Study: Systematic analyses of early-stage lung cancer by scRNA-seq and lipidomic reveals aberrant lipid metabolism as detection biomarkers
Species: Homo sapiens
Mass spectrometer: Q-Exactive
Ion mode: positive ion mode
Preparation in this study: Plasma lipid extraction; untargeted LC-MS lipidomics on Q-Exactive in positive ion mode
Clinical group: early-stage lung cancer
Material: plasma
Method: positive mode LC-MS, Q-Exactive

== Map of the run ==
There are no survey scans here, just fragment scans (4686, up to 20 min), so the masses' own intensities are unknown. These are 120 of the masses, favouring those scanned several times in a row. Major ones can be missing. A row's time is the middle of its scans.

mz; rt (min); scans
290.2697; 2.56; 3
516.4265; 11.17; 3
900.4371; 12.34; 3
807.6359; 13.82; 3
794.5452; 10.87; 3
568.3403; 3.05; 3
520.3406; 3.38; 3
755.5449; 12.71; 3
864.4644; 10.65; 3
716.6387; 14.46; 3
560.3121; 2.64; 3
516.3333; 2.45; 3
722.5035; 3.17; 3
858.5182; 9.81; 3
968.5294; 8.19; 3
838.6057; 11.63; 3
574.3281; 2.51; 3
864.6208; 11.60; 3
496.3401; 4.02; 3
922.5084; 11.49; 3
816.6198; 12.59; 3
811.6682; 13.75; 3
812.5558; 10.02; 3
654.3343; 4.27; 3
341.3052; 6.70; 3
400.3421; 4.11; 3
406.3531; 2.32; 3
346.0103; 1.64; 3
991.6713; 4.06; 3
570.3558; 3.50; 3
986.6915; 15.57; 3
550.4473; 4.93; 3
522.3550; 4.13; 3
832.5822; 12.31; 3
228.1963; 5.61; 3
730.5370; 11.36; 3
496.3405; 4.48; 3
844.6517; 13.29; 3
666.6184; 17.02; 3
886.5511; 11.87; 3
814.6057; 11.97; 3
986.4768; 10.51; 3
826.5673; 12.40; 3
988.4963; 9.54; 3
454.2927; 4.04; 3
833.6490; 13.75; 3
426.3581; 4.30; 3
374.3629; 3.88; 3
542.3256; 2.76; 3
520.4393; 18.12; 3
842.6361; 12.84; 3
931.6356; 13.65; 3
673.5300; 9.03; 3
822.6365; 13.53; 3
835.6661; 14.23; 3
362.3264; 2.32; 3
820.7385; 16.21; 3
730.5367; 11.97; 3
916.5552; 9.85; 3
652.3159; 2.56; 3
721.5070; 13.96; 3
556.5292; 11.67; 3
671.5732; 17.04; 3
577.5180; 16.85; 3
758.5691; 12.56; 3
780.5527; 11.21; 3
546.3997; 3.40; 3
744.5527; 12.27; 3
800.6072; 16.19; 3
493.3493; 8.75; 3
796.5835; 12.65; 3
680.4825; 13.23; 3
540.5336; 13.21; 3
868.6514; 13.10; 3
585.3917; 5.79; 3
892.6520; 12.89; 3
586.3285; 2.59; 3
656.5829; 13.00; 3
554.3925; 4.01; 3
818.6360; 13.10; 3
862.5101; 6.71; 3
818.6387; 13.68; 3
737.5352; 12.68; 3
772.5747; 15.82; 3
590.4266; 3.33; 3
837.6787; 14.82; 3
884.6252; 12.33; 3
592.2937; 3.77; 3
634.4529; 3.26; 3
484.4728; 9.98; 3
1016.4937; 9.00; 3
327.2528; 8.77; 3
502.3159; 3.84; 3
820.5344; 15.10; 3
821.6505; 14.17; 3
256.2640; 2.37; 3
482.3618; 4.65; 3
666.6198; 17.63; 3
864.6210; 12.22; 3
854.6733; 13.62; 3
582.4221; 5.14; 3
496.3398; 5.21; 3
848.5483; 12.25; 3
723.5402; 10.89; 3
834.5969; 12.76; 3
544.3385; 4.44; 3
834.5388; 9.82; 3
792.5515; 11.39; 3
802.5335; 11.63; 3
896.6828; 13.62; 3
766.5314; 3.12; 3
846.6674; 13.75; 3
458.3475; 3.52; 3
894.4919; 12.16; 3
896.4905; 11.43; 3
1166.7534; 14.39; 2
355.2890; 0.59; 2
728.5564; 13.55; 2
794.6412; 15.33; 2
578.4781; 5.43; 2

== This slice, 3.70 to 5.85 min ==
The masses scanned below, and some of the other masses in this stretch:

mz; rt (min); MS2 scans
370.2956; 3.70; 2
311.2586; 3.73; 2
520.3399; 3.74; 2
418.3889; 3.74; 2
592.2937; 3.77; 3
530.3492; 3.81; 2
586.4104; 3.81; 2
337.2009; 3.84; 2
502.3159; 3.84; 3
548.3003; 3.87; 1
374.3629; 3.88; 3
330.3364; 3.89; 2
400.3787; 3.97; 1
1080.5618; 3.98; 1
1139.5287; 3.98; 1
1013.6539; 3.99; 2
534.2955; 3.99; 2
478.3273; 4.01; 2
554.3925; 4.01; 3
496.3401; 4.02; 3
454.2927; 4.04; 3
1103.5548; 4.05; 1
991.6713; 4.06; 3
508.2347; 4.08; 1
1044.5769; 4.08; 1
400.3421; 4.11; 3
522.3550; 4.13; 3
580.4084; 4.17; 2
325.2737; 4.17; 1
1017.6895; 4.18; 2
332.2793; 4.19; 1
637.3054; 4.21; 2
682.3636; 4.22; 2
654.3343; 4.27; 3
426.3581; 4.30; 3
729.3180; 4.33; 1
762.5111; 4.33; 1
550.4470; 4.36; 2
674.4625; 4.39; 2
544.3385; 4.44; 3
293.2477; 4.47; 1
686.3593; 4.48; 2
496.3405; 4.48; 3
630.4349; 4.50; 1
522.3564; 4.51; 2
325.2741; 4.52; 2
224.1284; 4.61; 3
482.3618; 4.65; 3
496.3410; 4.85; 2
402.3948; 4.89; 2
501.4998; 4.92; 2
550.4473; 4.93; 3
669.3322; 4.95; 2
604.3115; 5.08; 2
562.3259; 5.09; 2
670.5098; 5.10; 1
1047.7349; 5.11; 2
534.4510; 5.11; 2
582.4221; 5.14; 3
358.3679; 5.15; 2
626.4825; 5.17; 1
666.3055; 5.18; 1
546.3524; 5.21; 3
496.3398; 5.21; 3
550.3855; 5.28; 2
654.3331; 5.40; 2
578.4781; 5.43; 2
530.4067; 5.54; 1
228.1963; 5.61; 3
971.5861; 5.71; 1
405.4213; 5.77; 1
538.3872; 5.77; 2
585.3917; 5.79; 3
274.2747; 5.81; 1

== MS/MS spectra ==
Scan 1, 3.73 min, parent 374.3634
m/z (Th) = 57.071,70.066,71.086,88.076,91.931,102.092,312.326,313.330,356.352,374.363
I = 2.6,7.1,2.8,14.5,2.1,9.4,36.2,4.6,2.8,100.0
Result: [M+H]+ of C22H47NO3; a weak lead is 2-[hexadecyl-[2-(2-hydroxyethoxy)ethyl]amino]ethanol, CCCCCCCCCCCCCCCCN(CCO)CCOCCO or something close to it. Estimated probability 0.62.
Peaks: 57.071 = C4H9+; 70.066 = C4H8N+; 71.086 = C5H11+; 88.076 = C4H10NO+; 102.092 = C5H12NO+; 312.326 = C20H42NO+; 356.352 = C22H46NO2+; 374.363 = C22H48NO3+ (precursor)

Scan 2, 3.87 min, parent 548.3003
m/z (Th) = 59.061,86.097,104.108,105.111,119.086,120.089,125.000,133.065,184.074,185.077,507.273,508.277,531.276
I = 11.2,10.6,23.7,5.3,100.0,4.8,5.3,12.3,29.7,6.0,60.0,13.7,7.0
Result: Formula only (level 4): ion C23H43ClN7O6+; adduct uncertain.
Peaks: 59.061 = C2H7N2+; 86.097 = C5H12N+; 104.108 = C5H14NO+; 119.086 = C9H11+; 125.000 = C3H6ClO3+; 133.065 = C9H9O+; 507.273 = C21H40ClN6O6+; 531.276 = C23H40ClN6O6+

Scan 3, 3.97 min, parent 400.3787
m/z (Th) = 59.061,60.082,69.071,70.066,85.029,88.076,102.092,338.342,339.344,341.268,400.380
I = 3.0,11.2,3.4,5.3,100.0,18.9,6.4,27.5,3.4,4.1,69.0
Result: Ion formula probably C24H50NO3+. Estimated probability 0.67.
Possible structures for C24H49NO3 [M+H]+ (probability): CCCCCCCCCCCCCCCCCOC(CC(=O)[O-])C[N+](C)(C)C (in silico) (17%); none of these (83%)
Peaks: 60.082 = C3H10N+; 70.066 = C4H8N+; 85.029 = C4H5O2+; 88.076 = C4H10NO+; 102.092 = C5H12NO+; 338.342 = C22H44NO+; 400.380 = C24H50NO3+ (precursor)

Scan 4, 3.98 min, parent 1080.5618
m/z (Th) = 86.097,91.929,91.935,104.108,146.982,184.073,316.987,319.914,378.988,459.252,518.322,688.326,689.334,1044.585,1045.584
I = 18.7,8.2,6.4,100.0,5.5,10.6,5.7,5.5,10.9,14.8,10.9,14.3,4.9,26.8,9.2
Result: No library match. No formula scored well. Losses from the precursor: HCl to 1044.585. Small ions: 104.108 C5H14NO+, 86.097 C5H12N+. Commonly read as 104.108 (choline), though other structures fit.

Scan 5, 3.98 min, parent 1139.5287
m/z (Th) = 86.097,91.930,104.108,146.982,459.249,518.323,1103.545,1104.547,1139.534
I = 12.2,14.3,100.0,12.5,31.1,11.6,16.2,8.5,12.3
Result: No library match. No formula scored well. Small ions: 104.108 C5H14NO+, 86.097 C5H12N+. Commonly read as 104.108 (choline), though other structures fit.

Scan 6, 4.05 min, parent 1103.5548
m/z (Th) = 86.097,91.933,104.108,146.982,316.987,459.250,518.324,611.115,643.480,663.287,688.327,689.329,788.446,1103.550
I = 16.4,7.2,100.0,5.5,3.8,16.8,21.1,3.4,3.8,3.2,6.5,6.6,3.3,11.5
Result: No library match. No formula scored well. Small ions: 104.108 C5H14NO+, 86.097 C5H12N+. Commonly read as 104.108 (choline), 86.097 (leucine or isoleucine immonium), though other structures fit.

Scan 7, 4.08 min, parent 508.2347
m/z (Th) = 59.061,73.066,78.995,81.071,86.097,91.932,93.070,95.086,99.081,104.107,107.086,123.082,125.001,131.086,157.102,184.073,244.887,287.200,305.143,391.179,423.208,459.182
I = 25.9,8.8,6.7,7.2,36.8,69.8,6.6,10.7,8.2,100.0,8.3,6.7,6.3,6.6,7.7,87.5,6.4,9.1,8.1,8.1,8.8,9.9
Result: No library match. No formula scored well. Small ions: 107.086 C8H11+, 104.107 C5H14NO+, 95.086 C7H11+, 93.070 C7H9+, 86.097 C5H12N+, 81.071 C6H9+, 59.061 C2H7N2+. Commonly read as 104.107 (choline), though other structures fit.

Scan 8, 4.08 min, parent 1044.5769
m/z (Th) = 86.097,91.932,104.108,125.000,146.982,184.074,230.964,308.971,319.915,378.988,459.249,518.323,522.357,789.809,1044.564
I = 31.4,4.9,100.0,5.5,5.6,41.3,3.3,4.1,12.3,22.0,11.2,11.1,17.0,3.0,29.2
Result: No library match. No formula scored well. Small ions: 104.108 C5H14NO+, 86.097 C5H12N+. Commonly read as 104.108 (choline), though other structures fit.

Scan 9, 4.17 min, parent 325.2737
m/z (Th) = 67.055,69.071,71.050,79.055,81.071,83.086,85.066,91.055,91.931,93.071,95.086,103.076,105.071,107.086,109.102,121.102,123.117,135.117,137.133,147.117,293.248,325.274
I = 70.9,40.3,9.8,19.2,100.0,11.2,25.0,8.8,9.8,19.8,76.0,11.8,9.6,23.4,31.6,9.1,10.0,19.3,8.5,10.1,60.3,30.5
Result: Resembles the [M+H]+ spectrum of FA 18:2 (m/z 281.2475); the precursor differs by +C2H4O. Likely C20H36O3, observed as [M+H]+. The link is tentative.
Peaks: 67.055 = C5H7+; 69.071 = C5H9+; 71.050 = C4H7O+; 79.055 = C6H7+; 81.071 = C6H9+; 83.086 = C6H11+; 85.066 = C5H9O+; 91.055 = C7H7+; 93.071 = C7H9+; 95.086 = C7H11+; 103.076 = C5H11O2+; 105.071 = C8H9+; 107.086 = C8H11+; 109.102 = C8H13+; 121.102 = C9H13+; 123.117 = C9H15+; 135.117 = C10H15+; 137.133 = C10H17+; 147.117 = C11H15+; 325.274 = C20H37O3+ (precursor)

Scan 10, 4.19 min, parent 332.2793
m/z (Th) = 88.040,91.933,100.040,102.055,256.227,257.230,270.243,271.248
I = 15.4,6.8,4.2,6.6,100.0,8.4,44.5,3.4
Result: Ion C18H38NO4+, likely [M+H]+ of C18H37NO4; structure open. Estimated probability 0.92. Class: Carboxylic acids and derivatives.
Peaks: 88.040 = C3H6NO2+; 100.040 = C4H6NO2+; 102.055 = C4H8NO2+; 256.227 = C15H30NO2+; 270.243 = C16H32NO2+

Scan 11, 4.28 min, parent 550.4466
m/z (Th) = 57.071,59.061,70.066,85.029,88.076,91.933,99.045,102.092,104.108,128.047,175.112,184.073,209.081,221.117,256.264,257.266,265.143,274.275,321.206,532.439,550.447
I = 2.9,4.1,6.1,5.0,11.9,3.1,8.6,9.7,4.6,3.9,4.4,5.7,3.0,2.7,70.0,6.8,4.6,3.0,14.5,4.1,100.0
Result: Best formula C33H59NO5 as [M+H]+; not identified further.
Peaks: 57.071 = C4H9+; 70.066 = C4H8N+; 85.029 = C4H5O2+; 88.076 = C4H10NO+; 99.045 = C5H7O2+; 102.092 = C5H12NO+; 104.108 = C5H14NO+; 175.112 = C12H15O+; 209.081 = C11H13O4+; 256.264 = C16H34NO+; 265.143 = C15H21O4+; 274.275 = C16H36NO2+; 321.206 = C19H29O4+; 532.439 = C33H58NO4+; 550.447 = C33H60NO5+ (precursor)

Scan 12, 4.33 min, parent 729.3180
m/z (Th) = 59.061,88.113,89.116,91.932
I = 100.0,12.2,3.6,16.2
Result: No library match. No formula scored well. Small ions: 88.113 C5H14N+, 59.061 C2H7N2+.

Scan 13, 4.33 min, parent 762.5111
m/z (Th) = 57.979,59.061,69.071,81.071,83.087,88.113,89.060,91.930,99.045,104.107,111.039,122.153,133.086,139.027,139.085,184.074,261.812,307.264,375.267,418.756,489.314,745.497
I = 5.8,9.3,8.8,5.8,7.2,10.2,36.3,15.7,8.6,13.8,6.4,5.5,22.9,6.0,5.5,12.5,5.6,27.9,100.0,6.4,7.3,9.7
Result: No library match. No formula scored well. Small ions: 104.107 C5H14NO+, 89.060 C4H9O2+, 88.113 C5H14N+, 83.087 C6H11+, 81.071 C6H9+, 69.071 C5H9+, 59.061 C2H7N2+. Commonly read as 89.060 (polyethylene glycol unit), though other structures fit.

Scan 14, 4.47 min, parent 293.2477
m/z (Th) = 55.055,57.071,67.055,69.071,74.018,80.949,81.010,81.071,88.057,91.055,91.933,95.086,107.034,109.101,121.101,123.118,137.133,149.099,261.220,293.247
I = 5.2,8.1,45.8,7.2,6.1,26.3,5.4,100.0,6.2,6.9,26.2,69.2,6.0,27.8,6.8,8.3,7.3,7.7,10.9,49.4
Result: Composition C19H33O2+; not identified further. Estimated probability 1.00. Class: Fatty Acyls.
Peaks: 55.055 = C4H7+; 57.071 = C4H9+; 67.055 = C5H7+; 69.071 = C5H9+; 81.071 = C6H9+; 91.055 = C7H7+; 95.086 = C7H11+; 109.101 = C8H13+; 121.101 = C9H13+; 123.118 = C9H15+; 137.133 = C10H17+; 293.247 = C19H33O2+ (precursor)

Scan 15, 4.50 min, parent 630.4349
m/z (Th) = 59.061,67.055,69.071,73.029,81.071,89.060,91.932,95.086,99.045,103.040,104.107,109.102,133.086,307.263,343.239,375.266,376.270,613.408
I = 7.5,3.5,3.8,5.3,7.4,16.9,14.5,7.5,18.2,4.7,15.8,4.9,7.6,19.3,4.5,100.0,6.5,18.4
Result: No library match. Candidate ion formulas, none certain: C37H60NO7+, score 0.62; C35H61NNaO7+, score 0.14. Under C37H60NO7+: assigned ions: 613.408 C37H57O7+, 307.263 C20H35O2+, 109.102 C8H13+, 103.040 C4H7O3+, 99.045 C5H7O2+, 95.086 C7H11+, 81.071 C6H9+, 73.029 C3H5O2+. Losses from the precursor: NH3 to 613.408.

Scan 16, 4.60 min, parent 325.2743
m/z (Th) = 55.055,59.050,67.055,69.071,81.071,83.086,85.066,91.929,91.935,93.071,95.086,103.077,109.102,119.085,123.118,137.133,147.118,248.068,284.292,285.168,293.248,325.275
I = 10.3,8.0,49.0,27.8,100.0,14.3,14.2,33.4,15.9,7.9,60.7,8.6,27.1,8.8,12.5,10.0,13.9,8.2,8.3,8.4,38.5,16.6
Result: Composition C20H37O3+; not identified further. Estimated probability 1.00. Class: Fatty Acyls.
Possible structures for C20H36O3 [M+H]+ (probability): 2-methoxyethyl (9Z,12Z)-heptadeca-9,12-dienoate, CCCCC=CCC=CCCCCCCCC(=O)OCCOC (13%); none of these (87%)
Peaks: 55.055 = C4H7+; 59.050 = C3H7O+; 67.055 = C5H7+; 69.071 = C5H9+; 81.071 = C6H9+; 83.086 = C6H11+; 85.066 = C5H9O+; 93.071 = C7H9+; 95.086 = C7H11+; 103.077 = C5H11O2+; 109.102 = C8H13+; 119.085 = C9H11+; 123.118 = C9H15+; 137.133 = C10H17+; 147.118 = C11H15+; 293.248 = C19H33O2+; 325.275 = C20H37O3+ (precursor)

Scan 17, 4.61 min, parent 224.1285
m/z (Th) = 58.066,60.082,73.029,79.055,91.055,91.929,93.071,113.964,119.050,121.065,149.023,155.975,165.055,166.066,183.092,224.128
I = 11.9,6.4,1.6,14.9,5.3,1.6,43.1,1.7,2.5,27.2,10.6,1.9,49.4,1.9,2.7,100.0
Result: Composition C12H18NO3+; not identified further. Estimated probability 1.00.
Peaks: 58.066 = C3H8N+; 60.082 = C3H10N+; 79.055 = C6H7+; 91.055 = C7H7+; 93.071 = C7H9+; 119.050 = C8H7O+; 121.065 = C8H9O+; 165.055 = C9H9O3+; 224.128 = C12H18NO3+ (precursor)

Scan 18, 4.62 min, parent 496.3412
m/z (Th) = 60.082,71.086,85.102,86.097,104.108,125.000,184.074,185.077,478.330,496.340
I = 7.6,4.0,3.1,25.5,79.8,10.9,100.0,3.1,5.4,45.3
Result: Fragments are those of a lysophosphatidylcholine. Mass fits LPC 16:0, C24H50NO7P, as [M+H]+.
Peaks: 60.082 = C3H10N+; 86.097 = C5H12N+; 104.108 = C5H14NO+; 125.000 = C2H6O4P+; 184.074 = C5H15NO4P+; 478.330 = C24H49NO6P+; 496.340 = C24H51NO7P+ (precursor)

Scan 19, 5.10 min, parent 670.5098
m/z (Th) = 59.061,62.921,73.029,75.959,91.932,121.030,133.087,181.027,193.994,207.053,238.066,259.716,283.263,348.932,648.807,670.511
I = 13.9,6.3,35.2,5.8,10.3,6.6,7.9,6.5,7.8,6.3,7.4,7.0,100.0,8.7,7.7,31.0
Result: Ion C34H72NO11+, likely [M+NH4]+ of C34H68O11; structure open. Estimated probability 0.92.
Possible structures for C34H68O11 [M+NH4]+ (probability): CCCCCCCCCCCCCCCC(=O)OCCOCCOCCOCCOCCOCCOCCOCCOCCO (53%); none of these (47%)
Peaks: 73.029 = C3H5O2+; 121.030 = C7H5O2+; 133.087 = C6H13O3+; 193.994 = C4H4NO8+; 283.263 = C18H35O2+; 670.511 = C34H72NO11+ (precursor)

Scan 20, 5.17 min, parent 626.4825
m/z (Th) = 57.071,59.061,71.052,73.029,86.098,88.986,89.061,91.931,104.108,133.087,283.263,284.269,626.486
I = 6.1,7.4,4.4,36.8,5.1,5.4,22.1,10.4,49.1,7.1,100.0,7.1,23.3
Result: Composition C32H68NO10+; not identified further. Estimated probability 0.99. Class: Fatty Acyls.
Peaks: 57.071 = C4H9+; 73.029 = C3H5O2+; 89.061 = C4H9O2+; 133.087 = C6H13O3+; 283.263 = C18H35O2+; 626.486 = C32H68NO10+ (precursor)

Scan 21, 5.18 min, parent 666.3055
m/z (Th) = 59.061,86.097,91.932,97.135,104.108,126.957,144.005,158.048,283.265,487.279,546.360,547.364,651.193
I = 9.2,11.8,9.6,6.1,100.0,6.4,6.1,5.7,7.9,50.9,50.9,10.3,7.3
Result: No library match. No formula scored well. Small ions: 104.108 C5H14NO+, 86.097 C5H12N+, 59.061 C2H7N2+. Commonly read as 104.108 (choline), though other structures fit.

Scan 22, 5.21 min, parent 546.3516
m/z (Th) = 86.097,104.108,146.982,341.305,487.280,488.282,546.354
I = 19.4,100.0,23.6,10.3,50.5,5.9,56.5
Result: Composition C26H54NNaO7P+; not identified further. Estimated probability 1.00. Class: Glycerophospholipids.
Peaks: 86.097 = C5H12N+; 104.108 = C5H14NO+; 146.982 = C2H5NaO4P+; 341.305 = C21H41O3+; 487.280 = C23H45NaO7P+; 546.354 = C26H54NNaO7P+ (precursor)

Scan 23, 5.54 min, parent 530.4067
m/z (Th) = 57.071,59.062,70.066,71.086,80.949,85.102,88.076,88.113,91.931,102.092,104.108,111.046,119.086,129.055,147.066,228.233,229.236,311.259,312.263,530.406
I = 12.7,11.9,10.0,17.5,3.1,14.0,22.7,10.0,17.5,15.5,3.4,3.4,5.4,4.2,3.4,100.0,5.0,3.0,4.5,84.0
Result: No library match. Candidate ion formulas, none certain: C29H56NO7+, score 0.40. Small ions: 119.086 C9H11+, 88.113 C5H14N+, 88.076 C4H10NO+, 85.102 C6H13+, 71.086 C5H11+, 70.066 C4H8N+, 59.062 C2H7N2+, 57.071 C4H9+.

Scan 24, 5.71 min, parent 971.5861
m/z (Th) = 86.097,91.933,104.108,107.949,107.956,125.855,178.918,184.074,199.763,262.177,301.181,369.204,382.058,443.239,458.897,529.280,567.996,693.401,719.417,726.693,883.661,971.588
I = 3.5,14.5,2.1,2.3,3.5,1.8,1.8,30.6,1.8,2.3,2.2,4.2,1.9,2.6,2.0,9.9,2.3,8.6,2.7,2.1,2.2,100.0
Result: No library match. No formula scored well. Small ions: 104.108 C5H14NO+, 86.097 C5H12N+.

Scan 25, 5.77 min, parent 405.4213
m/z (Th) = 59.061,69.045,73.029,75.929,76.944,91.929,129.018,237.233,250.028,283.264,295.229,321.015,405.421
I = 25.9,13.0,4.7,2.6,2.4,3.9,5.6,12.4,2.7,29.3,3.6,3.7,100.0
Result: Ion formula probably C27H53N2+. Estimated probability 0.73.
Possible structures for C27H53N2 [M]+ (probability): 1,3-didodecylimidazol-1-ium, CCCCCCCCCCCCn1cc[n+](CCCCCCCCCCCC)c1 (30%); 1,1-didodecylimidazol-1-ium, CCCCCCCCCCCC[N+]1(CCCCCCCCCCCC)C=CN=C1 (10%); 1,1-bis(10-methylundecyl)imidazol-1-ium, CC(C)CCCCCCCCC[N+]1(CCCCCCCCCC(C)C)C=CN=C1 (8%); 1-dodecan-2-yl-3-dodecylimidazol-3-ium, CCCCCCCCCCCC[n+]1ccn(C(C)CCCCCCCCCC)c1 (8%); none of these (44%)
Peaks: 59.061 = C2H7N2+; 69.045 = C3H5N2+; 237.233 = C15H29N2+; 405.421 = C27H53N2+ (precursor)

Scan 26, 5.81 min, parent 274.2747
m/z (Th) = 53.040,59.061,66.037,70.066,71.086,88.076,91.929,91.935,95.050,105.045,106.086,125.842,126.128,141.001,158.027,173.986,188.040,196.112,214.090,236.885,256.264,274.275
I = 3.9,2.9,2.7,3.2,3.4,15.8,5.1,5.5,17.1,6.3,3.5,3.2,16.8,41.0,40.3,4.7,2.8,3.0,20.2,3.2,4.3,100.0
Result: Composition C16H36NO2+; not identified further.

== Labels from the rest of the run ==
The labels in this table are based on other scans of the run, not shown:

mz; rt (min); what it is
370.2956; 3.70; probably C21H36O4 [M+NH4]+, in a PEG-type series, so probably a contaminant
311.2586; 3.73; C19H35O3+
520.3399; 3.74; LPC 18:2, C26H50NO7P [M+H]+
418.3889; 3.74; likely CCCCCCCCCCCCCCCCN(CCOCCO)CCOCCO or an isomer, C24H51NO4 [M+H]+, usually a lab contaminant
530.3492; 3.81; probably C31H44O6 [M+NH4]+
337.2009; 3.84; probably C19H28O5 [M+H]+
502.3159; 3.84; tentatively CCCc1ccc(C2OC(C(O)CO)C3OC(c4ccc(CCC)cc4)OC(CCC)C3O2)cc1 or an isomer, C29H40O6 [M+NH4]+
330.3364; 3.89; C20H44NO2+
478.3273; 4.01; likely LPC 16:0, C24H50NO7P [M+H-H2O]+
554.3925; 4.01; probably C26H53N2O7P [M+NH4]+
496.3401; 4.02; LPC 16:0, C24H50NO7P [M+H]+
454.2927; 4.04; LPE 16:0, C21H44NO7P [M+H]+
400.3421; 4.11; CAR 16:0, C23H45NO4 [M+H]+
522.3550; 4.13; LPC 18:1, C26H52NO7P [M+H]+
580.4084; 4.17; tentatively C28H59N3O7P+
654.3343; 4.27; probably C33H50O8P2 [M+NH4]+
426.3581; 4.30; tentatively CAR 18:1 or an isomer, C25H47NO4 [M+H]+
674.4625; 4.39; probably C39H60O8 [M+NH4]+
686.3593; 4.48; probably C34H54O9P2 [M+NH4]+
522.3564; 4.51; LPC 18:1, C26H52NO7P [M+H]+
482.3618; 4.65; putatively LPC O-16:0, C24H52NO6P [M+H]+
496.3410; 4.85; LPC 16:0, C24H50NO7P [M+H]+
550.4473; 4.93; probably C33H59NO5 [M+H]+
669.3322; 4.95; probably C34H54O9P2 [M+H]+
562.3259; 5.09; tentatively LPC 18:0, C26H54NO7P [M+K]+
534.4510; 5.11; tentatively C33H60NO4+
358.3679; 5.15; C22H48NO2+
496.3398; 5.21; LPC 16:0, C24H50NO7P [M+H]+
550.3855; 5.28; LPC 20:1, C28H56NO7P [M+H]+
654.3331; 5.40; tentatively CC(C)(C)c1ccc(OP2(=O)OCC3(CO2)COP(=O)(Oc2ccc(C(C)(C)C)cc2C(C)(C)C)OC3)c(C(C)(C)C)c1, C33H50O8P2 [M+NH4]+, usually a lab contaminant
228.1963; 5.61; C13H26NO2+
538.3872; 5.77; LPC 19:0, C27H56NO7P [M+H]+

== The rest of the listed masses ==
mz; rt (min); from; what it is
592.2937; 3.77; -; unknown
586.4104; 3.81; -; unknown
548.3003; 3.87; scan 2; C23H43ClN7O6+
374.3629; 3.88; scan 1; tentatively 2-[hexadecyl-[2-(2-hydroxyethoxy)ethyl]amino]ethanol or an isomer, C22H47NO3 [M+H]+, usually a lab contaminant
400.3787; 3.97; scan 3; tentatively C24H50NO3+
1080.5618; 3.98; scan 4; unknown
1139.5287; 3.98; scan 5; unknown
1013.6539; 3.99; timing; probably [2M+Na]+ of the molecule that gives 496.3401 (LPC 16:0)
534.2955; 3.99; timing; probably [M+K]+ of the molecule that gives 496.3401 (LPC 16:0)
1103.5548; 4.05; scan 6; unknown
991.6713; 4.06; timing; probably [2M+H]+ of the molecule that gives 496.3401 (LPC 16:0)
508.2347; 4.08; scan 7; unknown
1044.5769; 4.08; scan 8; unknown
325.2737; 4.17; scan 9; probably C20H36O3 [M+H]+
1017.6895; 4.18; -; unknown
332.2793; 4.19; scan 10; probably C18H37NO4 [M+H]+
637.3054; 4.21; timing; probably [M+H]+ of the molecule that gives 654.3343 (C33H50O8P2)
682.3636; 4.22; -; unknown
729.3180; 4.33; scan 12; unknown
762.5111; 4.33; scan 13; unknown
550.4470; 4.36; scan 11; probably C33H59NO5 [M+H]+
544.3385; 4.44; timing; probably [M+Na]+ of the molecule that gives 522.3564 (LPC 18:1)
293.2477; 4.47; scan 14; C19H33O2+
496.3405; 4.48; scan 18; LPC 16:0, C24H50NO7P [M+H]+
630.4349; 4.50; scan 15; unknown
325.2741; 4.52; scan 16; C20H37O3+
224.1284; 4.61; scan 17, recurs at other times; C12H18NO3+ (perhaps background, or a peak's tail)
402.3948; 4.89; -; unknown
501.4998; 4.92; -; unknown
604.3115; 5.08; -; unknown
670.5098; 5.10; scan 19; probably C34H68O11 [M+NH4]+
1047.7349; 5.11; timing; probably [2M+H]+ of the molecule that gives 562.3259 (tentatively LPC 18:0)
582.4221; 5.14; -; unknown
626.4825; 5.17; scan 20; C32H68NO10+
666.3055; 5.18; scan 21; unknown
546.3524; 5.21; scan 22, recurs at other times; C26H54NNaO7P+ (perhaps background, or a peak's tail)
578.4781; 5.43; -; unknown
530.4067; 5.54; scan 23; unknown
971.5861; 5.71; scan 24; unknown
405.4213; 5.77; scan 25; tentatively C27H53N2+
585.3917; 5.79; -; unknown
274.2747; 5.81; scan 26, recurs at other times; probably C16H36NO2+ (perhaps background, or a peak's tail)

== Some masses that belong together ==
- At 4.02 min, 4 masses probably come from one molecule, LPC 16:0 (C24H50NO7P): 496.3401 [M+H]+, 534.2955 [M+K]+, 991.6713 [2M+H]+ and 1013.6539 [2M+Na]+.
- At 4.27 min, 2 masses probably come from one molecule, C33H50O8P2: 654.3343 [M+NH4]+ and 637.3054 [M+H]+.
- At 4.51 min, 2 masses probably come from one molecule, LPC 18:1 (C26H52NO7P): 522.3564 [M+H]+ and 544.3385 [M+Na]+.
- At 5.09 min, 2 masses probably come from one molecule, tentatively LPC 18:0 (C26H54NO7P): 562.3259 [M+K]+ and 1047.7349 [2M+H]+.